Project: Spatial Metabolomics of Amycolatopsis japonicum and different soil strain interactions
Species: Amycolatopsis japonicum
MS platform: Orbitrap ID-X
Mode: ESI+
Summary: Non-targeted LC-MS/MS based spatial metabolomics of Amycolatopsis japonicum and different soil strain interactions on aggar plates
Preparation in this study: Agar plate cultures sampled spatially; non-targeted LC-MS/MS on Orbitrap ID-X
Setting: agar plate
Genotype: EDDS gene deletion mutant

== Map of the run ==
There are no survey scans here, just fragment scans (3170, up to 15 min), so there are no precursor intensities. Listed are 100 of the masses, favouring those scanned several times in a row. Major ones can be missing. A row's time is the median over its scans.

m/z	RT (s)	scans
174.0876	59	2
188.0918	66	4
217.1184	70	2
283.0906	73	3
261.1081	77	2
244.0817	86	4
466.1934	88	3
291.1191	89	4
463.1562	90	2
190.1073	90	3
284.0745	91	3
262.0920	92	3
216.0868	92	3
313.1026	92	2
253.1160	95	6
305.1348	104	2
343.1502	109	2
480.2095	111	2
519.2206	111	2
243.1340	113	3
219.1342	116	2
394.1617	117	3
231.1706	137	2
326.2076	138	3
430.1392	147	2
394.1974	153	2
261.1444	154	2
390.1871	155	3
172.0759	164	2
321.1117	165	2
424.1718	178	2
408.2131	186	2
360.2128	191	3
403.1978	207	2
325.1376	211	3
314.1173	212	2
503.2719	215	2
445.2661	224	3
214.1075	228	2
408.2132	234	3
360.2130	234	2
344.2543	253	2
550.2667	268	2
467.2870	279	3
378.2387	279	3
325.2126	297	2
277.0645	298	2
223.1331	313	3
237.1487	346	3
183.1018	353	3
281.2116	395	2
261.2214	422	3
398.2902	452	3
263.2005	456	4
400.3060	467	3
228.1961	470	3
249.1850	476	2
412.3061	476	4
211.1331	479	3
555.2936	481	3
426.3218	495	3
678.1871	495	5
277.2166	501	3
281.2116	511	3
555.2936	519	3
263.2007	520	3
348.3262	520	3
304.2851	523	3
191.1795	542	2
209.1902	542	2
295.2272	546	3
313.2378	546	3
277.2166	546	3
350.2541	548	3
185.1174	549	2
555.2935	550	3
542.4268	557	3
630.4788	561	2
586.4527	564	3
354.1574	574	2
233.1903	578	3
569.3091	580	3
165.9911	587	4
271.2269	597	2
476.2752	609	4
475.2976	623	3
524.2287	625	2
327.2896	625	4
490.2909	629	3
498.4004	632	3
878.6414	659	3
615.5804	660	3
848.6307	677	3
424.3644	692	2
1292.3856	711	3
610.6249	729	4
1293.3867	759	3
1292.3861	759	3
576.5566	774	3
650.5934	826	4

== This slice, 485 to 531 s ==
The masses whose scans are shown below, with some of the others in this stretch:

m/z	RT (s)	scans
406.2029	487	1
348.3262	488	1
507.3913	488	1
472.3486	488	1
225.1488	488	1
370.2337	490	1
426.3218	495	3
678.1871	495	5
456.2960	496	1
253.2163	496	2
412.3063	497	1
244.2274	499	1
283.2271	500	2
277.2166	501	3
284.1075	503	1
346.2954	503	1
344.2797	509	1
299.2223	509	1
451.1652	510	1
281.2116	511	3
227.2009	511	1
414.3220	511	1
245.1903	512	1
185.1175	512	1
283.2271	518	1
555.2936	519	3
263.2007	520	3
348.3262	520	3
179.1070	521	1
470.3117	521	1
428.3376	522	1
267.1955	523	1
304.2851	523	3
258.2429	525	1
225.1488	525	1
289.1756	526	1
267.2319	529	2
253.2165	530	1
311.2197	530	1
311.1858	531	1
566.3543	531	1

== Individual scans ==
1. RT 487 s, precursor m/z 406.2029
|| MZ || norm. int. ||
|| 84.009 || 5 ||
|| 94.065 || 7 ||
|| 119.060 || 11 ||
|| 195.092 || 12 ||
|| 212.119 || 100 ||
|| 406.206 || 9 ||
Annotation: Ion formula C26H24N5+; adduct and structure open. Estimated probability 0.98. Likely class: Benzene and substituted derivatives.
Annotated peaks: 94.065 = C6H8N+; 119.060 = C7H7N2+; 195.092 = C13H11N2+; 212.119 = C13H14N3+; 406.206 = C26H24N5+ (precursor)

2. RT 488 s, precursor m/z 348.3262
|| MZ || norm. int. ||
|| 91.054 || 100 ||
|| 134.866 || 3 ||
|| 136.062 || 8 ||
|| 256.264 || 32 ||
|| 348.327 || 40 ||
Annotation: Ion formula C23H42NO+; adduct and structure open. Estimated probability 1.00. Likely class: Benzene and substituted derivatives.
Annotated peaks: 91.054 = C7H7+; 256.264 = C16H34NO+; 348.327 = C23H42NO+ (precursor)

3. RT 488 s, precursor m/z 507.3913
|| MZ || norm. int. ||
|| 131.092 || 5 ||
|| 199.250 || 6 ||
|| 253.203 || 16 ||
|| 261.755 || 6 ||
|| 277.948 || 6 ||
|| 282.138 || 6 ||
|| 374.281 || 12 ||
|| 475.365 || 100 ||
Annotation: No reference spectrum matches. Formula candidates: C28H51N4O4+ 0.16. Losses from the precursor: CH4O to 475.365.

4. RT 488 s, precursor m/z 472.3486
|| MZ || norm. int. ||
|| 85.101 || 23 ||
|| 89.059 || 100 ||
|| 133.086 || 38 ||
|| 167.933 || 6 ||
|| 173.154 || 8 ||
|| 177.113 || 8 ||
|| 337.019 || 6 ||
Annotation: [M+NH4]+ of C22H46O9; best candidate, uncertain: CCCCCCOCCOCCOCCOCCOCCOCCOCCOCCO. Estimated probability 0.58.
Annotated peaks: 85.101 = C6H13+; 89.059 = C4H9O2+; 133.086 = C6H13O3+; 173.154 = C10H21O2+; 177.113 = C8H17O4+
Possible structures for C22H46O9 [M+NH4]+ (probability): CCCCCCOCCOCCOCCOCCOCCOCCOCCOCCO: 0.58; CCC(C)CCOCCOCCOCCOCCOCCOCCOCCOCCO: 0.08; something else: 0.34

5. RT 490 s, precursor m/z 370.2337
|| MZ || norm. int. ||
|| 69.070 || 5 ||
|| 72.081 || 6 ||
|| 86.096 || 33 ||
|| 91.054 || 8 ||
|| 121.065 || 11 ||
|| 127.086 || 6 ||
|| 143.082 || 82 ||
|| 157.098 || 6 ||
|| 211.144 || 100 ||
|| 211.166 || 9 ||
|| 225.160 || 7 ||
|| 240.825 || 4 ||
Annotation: Ion formula probably C18H32N3O5+. Estimated probability 0.71.
Annotated peaks: 69.070 = C5H9+; 72.081 = C4H10N+; 86.096 = C5H12N+; 91.054 = C7H7+; 121.065 = C8H9O+; 127.086 = C6H11N2O+; 143.082 = C6H11N2O2+; 157.098 = C7H13N2O2+; 211.144 = C11H19N2O2+; 225.160 = C12H21N2O2+

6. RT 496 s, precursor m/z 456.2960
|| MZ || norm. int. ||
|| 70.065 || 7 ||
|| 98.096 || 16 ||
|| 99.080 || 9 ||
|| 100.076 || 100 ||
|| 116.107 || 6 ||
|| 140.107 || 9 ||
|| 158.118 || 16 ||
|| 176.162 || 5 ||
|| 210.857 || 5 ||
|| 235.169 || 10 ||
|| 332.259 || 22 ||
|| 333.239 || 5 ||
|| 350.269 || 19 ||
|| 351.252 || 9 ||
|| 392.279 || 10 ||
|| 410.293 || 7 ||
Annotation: Ion formula probably C24H42NO7+. Estimated probability 0.78.
Annotated peaks: 70.065 = C4H8N+; 98.096 = C6H12N+; 99.080 = C6H11O+; 100.076 = C5H10NO+; 116.107 = C6H14NO+; 140.107 = C8H14NO+; 158.118 = C8H16NO2+; 235.169 = C15H23O2+; 332.259 = C21H34NO2+; 350.269 = C21H36NO3+; 351.252 = C21H35O4+; 392.279 = C23H38NO4+

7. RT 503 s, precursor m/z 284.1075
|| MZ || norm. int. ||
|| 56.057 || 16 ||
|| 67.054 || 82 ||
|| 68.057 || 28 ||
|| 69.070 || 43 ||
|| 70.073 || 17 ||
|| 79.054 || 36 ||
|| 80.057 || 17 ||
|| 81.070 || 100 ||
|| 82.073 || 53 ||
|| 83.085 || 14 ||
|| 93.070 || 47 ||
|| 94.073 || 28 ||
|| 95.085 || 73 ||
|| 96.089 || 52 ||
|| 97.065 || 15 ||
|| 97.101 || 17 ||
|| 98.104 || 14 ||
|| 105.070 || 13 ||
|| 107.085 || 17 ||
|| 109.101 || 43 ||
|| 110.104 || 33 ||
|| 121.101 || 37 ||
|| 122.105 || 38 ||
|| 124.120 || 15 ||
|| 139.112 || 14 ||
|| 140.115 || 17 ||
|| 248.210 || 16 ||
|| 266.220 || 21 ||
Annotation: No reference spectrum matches. Formula candidates: C20H14NO+ 0.41. Low-mass fragments fit 139.112 C9H15O+, 121.101 C9H13+, 109.101 C8H13+, 107.085 C8H11+, 105.070 C8H9+, 97.101 C7H13+, 97.065 C6H9O+, 95.085 C7H11+, 93.070 C7H9+, 83.085 C6H11+, 81.070 C6H9+, 79.054 C6H7+, 69.070 C5H9+, 67.054 C5H7+.

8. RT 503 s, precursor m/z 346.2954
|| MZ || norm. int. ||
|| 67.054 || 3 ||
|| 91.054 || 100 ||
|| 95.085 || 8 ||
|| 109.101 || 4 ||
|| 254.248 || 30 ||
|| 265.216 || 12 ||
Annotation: Ion formula probably C19H40NO4+. This spectrum alone may not be enough to confirm it. Estimated probability 0.66.
Annotated peaks: 91.054 = C7H7+; 95.085 = C7H11+; 254.248 = C16H32NO+; 265.216 = C17H29O2+

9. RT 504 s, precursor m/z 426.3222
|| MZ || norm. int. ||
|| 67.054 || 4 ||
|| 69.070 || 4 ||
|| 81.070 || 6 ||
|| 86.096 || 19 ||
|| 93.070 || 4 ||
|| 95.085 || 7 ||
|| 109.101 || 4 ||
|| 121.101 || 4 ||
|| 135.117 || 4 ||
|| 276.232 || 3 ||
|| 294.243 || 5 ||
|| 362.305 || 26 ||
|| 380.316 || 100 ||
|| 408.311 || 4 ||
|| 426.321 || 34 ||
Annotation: Likely formula C24H43NO5 ([M+H]+, ion C24H44NO5+). Estimated probability 0.87.
Annotated peaks: 67.054 = C5H7+; 81.070 = C6H9+; 86.096 = C5H12N+; 93.070 = C7H9+; 95.085 = C7H11+; 121.101 = C9H13+; 135.117 = C10H15+; 294.243 = C18H32NO2+; 362.305 = C23H40NO2+; 380.316 = C23H42NO3+; 426.321 = C24H44NO5+ (precursor)

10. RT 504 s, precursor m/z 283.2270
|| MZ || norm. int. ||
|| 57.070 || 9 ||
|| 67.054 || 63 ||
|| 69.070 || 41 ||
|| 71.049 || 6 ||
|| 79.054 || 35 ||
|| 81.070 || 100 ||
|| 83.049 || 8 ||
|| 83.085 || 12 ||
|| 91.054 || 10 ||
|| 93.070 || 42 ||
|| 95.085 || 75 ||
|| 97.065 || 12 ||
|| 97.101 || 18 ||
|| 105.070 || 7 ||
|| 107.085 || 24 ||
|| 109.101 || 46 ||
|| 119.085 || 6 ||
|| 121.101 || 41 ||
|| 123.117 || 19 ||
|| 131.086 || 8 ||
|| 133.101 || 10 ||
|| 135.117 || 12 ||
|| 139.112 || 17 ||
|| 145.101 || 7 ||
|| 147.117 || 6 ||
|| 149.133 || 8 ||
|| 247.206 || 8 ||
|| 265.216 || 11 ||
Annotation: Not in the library, but it fragments like FA 18:2;O offset by -14.0157 = -CH2. So [M+H]+ of C17H30O3. Most simply one CH2 fewer (demethylated form or lower homolog), position undetermined. The scaffold is a hypothesis.
Annotated peaks: 57.070 = C4H9+; 67.054 = C5H7+; 69.070 = C5H9+; 71.049 = C4H7O+; 79.054 = C6H7+; 81.070 = C6H9+; 83.049 = C5H7O+; 83.085 = C6H11+; 91.054 = C7H7+; 93.070 = C7H9+; 95.085 = C7H11+; 97.065 = C6H9O+; 97.101 = C7H13+; 105.070 = C8H9+; 107.085 = C8H11+; 109.101 = C8H13+; 119.085 = C9H11+; 121.101 = C9H13+; 123.117 = C9H15+; 131.086 = C10H11+; 133.101 = C10H13+; 135.117 = C10H15+; 139.112 = C9H15O+; 145.101 = C11H13+; 147.117 = C11H15+; 149.133 = C11H17+; 247.206 = C17H27O+; 265.216 = C17H29O2+

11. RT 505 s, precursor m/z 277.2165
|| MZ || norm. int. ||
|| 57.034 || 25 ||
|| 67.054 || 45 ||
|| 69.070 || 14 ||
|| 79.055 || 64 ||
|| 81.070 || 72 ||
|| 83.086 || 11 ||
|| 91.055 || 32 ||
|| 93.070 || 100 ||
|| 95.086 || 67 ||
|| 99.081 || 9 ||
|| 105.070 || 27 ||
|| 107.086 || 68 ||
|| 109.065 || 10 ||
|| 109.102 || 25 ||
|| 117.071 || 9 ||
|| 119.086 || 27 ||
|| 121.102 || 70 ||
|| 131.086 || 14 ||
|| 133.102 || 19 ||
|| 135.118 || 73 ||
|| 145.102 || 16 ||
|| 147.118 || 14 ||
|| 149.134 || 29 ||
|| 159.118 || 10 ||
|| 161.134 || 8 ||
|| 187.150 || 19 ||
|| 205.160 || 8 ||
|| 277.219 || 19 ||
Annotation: Ion formula C18H29O2+; adduct and structure open. Estimated probability 1.00.
Annotated peaks: 57.034 = C3H5O+; 67.054 = C5H7+; 69.070 = C5H9+; 79.055 = C6H7+; 81.070 = C6H9+; 83.086 = C6H11+; 91.055 = C7H7+; 93.070 = C7H9+; 95.086 = C7H11+; 99.081 = C6H11O+; 105.070 = C8H9+; 107.086 = C8H11+; 109.065 = C7H9O+; 109.102 = C8H13+; 117.071 = C9H9+; 119.086 = C9H11+; 121.102 = C9H13+

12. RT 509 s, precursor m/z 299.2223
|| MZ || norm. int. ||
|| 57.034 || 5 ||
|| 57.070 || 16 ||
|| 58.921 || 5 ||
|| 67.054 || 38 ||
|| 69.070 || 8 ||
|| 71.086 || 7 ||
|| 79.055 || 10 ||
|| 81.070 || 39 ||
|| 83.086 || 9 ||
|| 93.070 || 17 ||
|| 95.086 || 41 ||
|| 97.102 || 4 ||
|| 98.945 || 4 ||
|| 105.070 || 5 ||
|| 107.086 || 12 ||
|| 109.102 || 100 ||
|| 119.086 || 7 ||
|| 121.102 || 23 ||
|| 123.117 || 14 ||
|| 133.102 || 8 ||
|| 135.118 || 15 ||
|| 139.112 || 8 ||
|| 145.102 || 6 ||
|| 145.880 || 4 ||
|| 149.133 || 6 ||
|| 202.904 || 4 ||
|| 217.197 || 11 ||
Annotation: Likely formula C17H30O4 ([M+H]+, ion C17H31O4+). Estimated probability 0.80.
Annotated peaks: 57.034 = C3H5O+; 57.070 = C4H9+; 67.054 = C5H7+; 69.070 = C5H9+; 71.086 = C5H11+; 79.055 = C6H7+; 81.070 = C6H9+; 83.086 = C6H11+; 93.070 = C7H9+; 95.086 = C7H11+; 97.102 = C7H13+; 105.070 = C8H9+; 107.086 = C8H11+; 109.102 = C8H13+; 119.086 = C9H11+; 121.102 = C9H13+; 123.117 = C9H15+; 139.112 = C9H15O+; 149.133 = C11H17+

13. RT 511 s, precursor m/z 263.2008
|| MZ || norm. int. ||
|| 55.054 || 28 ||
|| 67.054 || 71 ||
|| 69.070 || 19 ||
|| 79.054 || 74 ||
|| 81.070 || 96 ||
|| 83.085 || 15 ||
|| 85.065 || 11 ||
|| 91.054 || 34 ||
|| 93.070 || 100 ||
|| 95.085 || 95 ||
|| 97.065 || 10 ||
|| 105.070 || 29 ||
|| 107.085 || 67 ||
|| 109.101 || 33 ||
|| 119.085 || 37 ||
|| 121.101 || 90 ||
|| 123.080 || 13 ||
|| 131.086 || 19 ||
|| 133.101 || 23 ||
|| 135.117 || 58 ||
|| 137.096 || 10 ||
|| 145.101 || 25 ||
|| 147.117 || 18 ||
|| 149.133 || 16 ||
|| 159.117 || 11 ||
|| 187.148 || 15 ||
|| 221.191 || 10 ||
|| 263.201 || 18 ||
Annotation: A weak lead: FA 17:3;O, C17H28O3, [M+H-H2O]+. Estimated probability 0.56.
Annotated peaks: 55.054 = C4H7+; 67.054 = C5H7+; 69.070 = C5H9+; 79.054 = C6H7+; 81.070 = C6H9+; 83.085 = C6H11+; 85.065 = C5H9O+; 91.054 = C7H7+; 93.070 = C7H9+; 95.085 = C7H11+; 97.065 = C6H9O+; 105.070 = C8H9+; 107.085 = C8H11+; 109.101 = C8H13+; 119.085 = C9H11+; 121.101 = C9H13+; 123.080 = C8H11O+; 131.086 = C10H11+; 133.101 = C10H13+; 135.117 = C10H15+; 137.096 = C9H13O+; 145.101 = C11H13+; 147.117 = C11H15+; 149.133 = C11H17+; 159.117 = C12H15+; 187.148 = C14H19+; 263.201 = C17H27O2+ (precursor)

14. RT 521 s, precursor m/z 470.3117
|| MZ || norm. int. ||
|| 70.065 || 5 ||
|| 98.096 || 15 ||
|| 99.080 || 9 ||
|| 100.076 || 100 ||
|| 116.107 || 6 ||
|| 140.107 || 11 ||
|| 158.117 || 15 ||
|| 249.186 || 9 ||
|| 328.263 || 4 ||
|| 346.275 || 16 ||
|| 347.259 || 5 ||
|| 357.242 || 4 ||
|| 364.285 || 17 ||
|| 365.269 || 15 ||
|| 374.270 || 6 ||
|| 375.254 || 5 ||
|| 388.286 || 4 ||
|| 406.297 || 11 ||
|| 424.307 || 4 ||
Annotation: Likely formula C25H43NO7 ([M+H]+, ion C25H44NO7+). Estimated probability 0.77.
Annotated peaks: 70.065 = C4H8N+; 98.096 = C6H12N+; 99.080 = C6H11O+; 100.076 = C5H10NO+; 116.107 = C6H14NO+; 140.107 = C8H14NO+; 158.117 = C8H16NO2+; 249.186 = C16H25O2+; 346.275 = C22H36NO2+; 347.259 = C22H35O3+; 364.285 = C22H38NO3+; 365.269 = C22H37O4+

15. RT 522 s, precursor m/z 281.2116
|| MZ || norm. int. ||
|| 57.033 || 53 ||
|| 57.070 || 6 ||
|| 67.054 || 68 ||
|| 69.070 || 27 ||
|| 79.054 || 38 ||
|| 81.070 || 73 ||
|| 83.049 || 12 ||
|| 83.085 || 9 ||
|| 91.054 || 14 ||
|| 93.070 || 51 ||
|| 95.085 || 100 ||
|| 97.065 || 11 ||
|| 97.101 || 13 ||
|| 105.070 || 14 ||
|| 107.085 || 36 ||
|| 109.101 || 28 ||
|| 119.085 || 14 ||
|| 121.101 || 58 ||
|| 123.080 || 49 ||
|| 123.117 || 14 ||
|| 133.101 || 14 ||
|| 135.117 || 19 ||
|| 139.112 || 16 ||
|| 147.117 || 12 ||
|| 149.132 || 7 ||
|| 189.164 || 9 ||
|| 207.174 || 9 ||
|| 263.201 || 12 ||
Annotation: This mass peaks at the same time as that of scan 12, and together they fit one molecule, C17H30O4, as [M+H]+ there and [M+H-H2O]+ here. The ion is then C17H29O3+.
Annotated peaks: 57.033 = C3H5O+; 57.070 = C4H9+; 67.054 = C5H7+; 69.070 = C5H9+; 79.054 = C6H7+; 81.070 = C6H9+; 83.049 = C5H7O+; 83.085 = C6H11+; 91.054 = C7H7+; 93.070 = C7H9+; 95.085 = C7H11+; 97.065 = C6H9O+; 97.101 = C7H13+; 105.070 = C8H9+; 107.085 = C8H11+; 109.101 = C8H13+; 119.085 = C9H11+; 121.101 = C9H13+; 123.080 = C8H11O+; 123.117 = C9H15+; 133.101 = C10H13+; 135.117 = C10H15+; 139.112 = C9H15O+; 147.117 = C11H15+; 149.132 = C11H17+; 263.201 = C17H27O2+

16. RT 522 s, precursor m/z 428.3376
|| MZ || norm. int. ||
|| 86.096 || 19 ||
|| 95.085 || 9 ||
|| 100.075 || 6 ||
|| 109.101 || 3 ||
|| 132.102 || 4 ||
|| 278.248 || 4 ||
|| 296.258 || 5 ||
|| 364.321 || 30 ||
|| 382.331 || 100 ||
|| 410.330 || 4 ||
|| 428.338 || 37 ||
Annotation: Likely formula C24H45NO5 ([M+H]+, ion C24H46NO5+). Estimated probability 0.89. Likely class: Carboxylic acids and derivatives.
Annotated peaks: 86.096 = C5H12N+; 95.085 = C7H11+; 100.075 = C5H10NO+; 296.258 = C18H34NO2+; 364.321 = C23H42NO2+; 382.331 = C23H44NO3+; 428.338 = C24H46NO5+ (precursor)
Possible structures for C24H45NO5 [M+H]+ (probability): CCC(C)C(NC(=O)CCCCCCCCCCCCCCCCC(=O)O)C(=O)O (in silico): 0.16; CC(C)CC(NC(=O)CCCCCCCCCCCCCCCCC(=O)O)C(=O)O (in silico): 0.04; something else: 0.80

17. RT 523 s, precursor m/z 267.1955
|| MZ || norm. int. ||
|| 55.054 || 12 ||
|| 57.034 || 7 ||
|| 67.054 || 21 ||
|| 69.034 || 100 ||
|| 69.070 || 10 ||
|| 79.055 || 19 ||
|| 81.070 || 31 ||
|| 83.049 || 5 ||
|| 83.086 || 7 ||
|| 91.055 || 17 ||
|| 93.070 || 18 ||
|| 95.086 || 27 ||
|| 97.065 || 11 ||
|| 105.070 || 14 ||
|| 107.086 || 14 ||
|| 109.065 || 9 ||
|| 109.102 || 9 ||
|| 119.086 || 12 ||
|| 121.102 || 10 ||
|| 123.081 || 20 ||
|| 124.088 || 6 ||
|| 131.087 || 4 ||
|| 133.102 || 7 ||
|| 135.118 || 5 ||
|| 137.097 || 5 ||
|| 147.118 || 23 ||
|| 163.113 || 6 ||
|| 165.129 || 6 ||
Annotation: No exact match. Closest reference: FA 18:3;O2 ([M+H-H2O]+ 293.2111), shifted by -26.0157 (-C2H2). Ion formula C16H27O3+. The formula is firmer than the structure.
Annotated peaks: 55.054 = C4H7+; 57.034 = C3H5O+; 67.054 = C5H7+; 69.034 = C4H5O+; 69.070 = C5H9+; 79.055 = C6H7+; 81.070 = C6H9+; 83.049 = C5H7O+; 83.086 = C6H11+; 91.055 = C7H7+; 93.070 = C7H9+; 95.086 = C7H11+; 97.065 = C6H9O+; 105.070 = C8H9+; 107.086 = C8H11+; 109.065 = C7H9O+; 109.102 = C8H13+; 119.086 = C9H11+; 121.102 = C9H13+; 123.081 = C8H11O+

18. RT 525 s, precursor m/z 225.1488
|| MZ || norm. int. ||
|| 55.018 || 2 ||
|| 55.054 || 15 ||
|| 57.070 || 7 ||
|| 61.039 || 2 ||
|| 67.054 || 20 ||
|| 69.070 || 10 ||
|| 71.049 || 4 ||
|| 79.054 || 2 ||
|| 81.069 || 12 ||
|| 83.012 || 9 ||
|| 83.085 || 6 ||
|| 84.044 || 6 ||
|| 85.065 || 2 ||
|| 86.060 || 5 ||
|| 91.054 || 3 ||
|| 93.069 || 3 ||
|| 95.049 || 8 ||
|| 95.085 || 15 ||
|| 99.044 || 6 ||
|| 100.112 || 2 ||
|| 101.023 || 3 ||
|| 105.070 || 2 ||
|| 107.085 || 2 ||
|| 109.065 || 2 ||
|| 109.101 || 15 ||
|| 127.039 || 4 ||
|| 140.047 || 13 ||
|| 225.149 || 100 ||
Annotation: Likely formula C13H20O3 ([M+H]+, ion C13H21O3+). Estimated probability 0.99.
Annotated peaks: 55.018 = C3H3O+; 55.054 = C4H7+; 57.070 = C4H9+; 67.054 = C5H7+; 69.070 = C5H9+; 71.049 = C4H7O+; 79.054 = C6H7+; 81.069 = C6H9+; 83.012 = C4H3O2+; 83.085 = C6H11+; 85.065 = C5H9O+; 91.054 = C7H7+; 93.069 = C7H9+; 95.049 = C6H7O+; 95.085 = C7H11+; 99.044 = C5H7O2+; 101.023 = C4H5O3+; 105.070 = C8H9+; 107.085 = C8H11+; 109.065 = C7H9O+; 109.101 = C8H13+; 127.039 = C6H7O3+; 140.047 = C7H8O3+•; 225.149 = C13H21O3+ (precursor)

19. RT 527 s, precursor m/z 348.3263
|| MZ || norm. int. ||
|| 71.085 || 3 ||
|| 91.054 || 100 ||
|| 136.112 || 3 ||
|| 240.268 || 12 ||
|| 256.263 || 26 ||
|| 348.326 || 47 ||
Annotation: Ion formula C23H42NO+; adduct and structure open. Estimated probability 1.00. Likely class: Benzene and substituted derivatives.
Annotated peaks: 91.054 = C7H7+; 240.268 = C16H34N+; 256.263 = C16H34NO+; 348.326 = C23H42NO+ (precursor)

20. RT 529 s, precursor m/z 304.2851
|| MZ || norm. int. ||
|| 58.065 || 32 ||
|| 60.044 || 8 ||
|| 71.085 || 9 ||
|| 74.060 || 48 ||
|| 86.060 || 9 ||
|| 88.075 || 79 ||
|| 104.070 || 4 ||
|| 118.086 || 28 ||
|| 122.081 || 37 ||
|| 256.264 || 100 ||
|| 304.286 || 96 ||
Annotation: Ion formula C17H38NO3+; adduct and structure open. Estimated probability 0.98.
Annotated peaks: 58.065 = C3H8N+; 60.044 = C2H6NO+; 71.085 = C5H11+; 74.060 = C3H8NO+; 86.060 = C4H8NO+; 88.075 = C4H10NO+; 104.070 = C4H10NO2+; 118.086 = C5H12NO2+; 122.081 = C4H12NO3+; 256.264 = C16H34NO+; 304.286 = C17H38NO3+ (precursor)

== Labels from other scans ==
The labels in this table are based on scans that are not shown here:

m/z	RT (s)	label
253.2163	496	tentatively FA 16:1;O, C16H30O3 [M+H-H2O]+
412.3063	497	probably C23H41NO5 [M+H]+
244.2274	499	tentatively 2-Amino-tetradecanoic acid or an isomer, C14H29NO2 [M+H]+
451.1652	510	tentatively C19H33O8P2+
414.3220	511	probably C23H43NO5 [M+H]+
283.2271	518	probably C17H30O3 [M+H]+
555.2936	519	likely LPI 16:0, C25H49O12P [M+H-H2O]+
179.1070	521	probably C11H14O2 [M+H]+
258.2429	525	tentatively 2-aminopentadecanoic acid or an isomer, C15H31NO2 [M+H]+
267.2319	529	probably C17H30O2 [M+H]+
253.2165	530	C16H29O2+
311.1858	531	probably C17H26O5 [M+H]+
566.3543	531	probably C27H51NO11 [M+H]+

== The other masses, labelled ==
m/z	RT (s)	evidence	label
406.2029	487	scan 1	C26H24N5+
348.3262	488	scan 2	C23H42NO+
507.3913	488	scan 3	unknown
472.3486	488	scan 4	tentatively CCCCCCOCCOCCOCCOCCOCCOCCOCCOCCO, C22H46O9 [M+NH4]+, usually a lab contaminant
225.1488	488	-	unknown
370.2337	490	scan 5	tentatively C18H32N3O5+
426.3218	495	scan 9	probably C24H43NO5 [M+H]+
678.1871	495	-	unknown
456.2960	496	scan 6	tentatively C24H42NO7+
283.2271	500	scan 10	probably C17H30O3 [M+H]+
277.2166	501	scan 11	C18H29O2+
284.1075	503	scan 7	unknown
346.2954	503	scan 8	tentatively C19H40NO4+
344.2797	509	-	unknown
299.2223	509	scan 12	probably C17H30O4 [M+H]+
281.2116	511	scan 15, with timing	probably [M+H-H2O]+ of the molecule that gives 299.2223 (C17H30O4)
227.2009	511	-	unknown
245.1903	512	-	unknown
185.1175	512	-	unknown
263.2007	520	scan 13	tentatively FA 17:3;O, C17H28O3 [M+H-H2O]+
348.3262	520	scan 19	C23H42NO+
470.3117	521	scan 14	probably C25H43NO7 [M+H]+
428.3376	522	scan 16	probably C24H45NO5 [M+H]+
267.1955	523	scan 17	C16H27O3+
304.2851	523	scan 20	C17H38NO3+
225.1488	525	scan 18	probably C13H20O3 [M+H]+
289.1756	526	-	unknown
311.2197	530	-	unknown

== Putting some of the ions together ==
- At 509 s, 2 masses probably come from one molecule, C17H30O4: 299.2223 [M+H]+ and 281.2116 [M+H-H2O]+.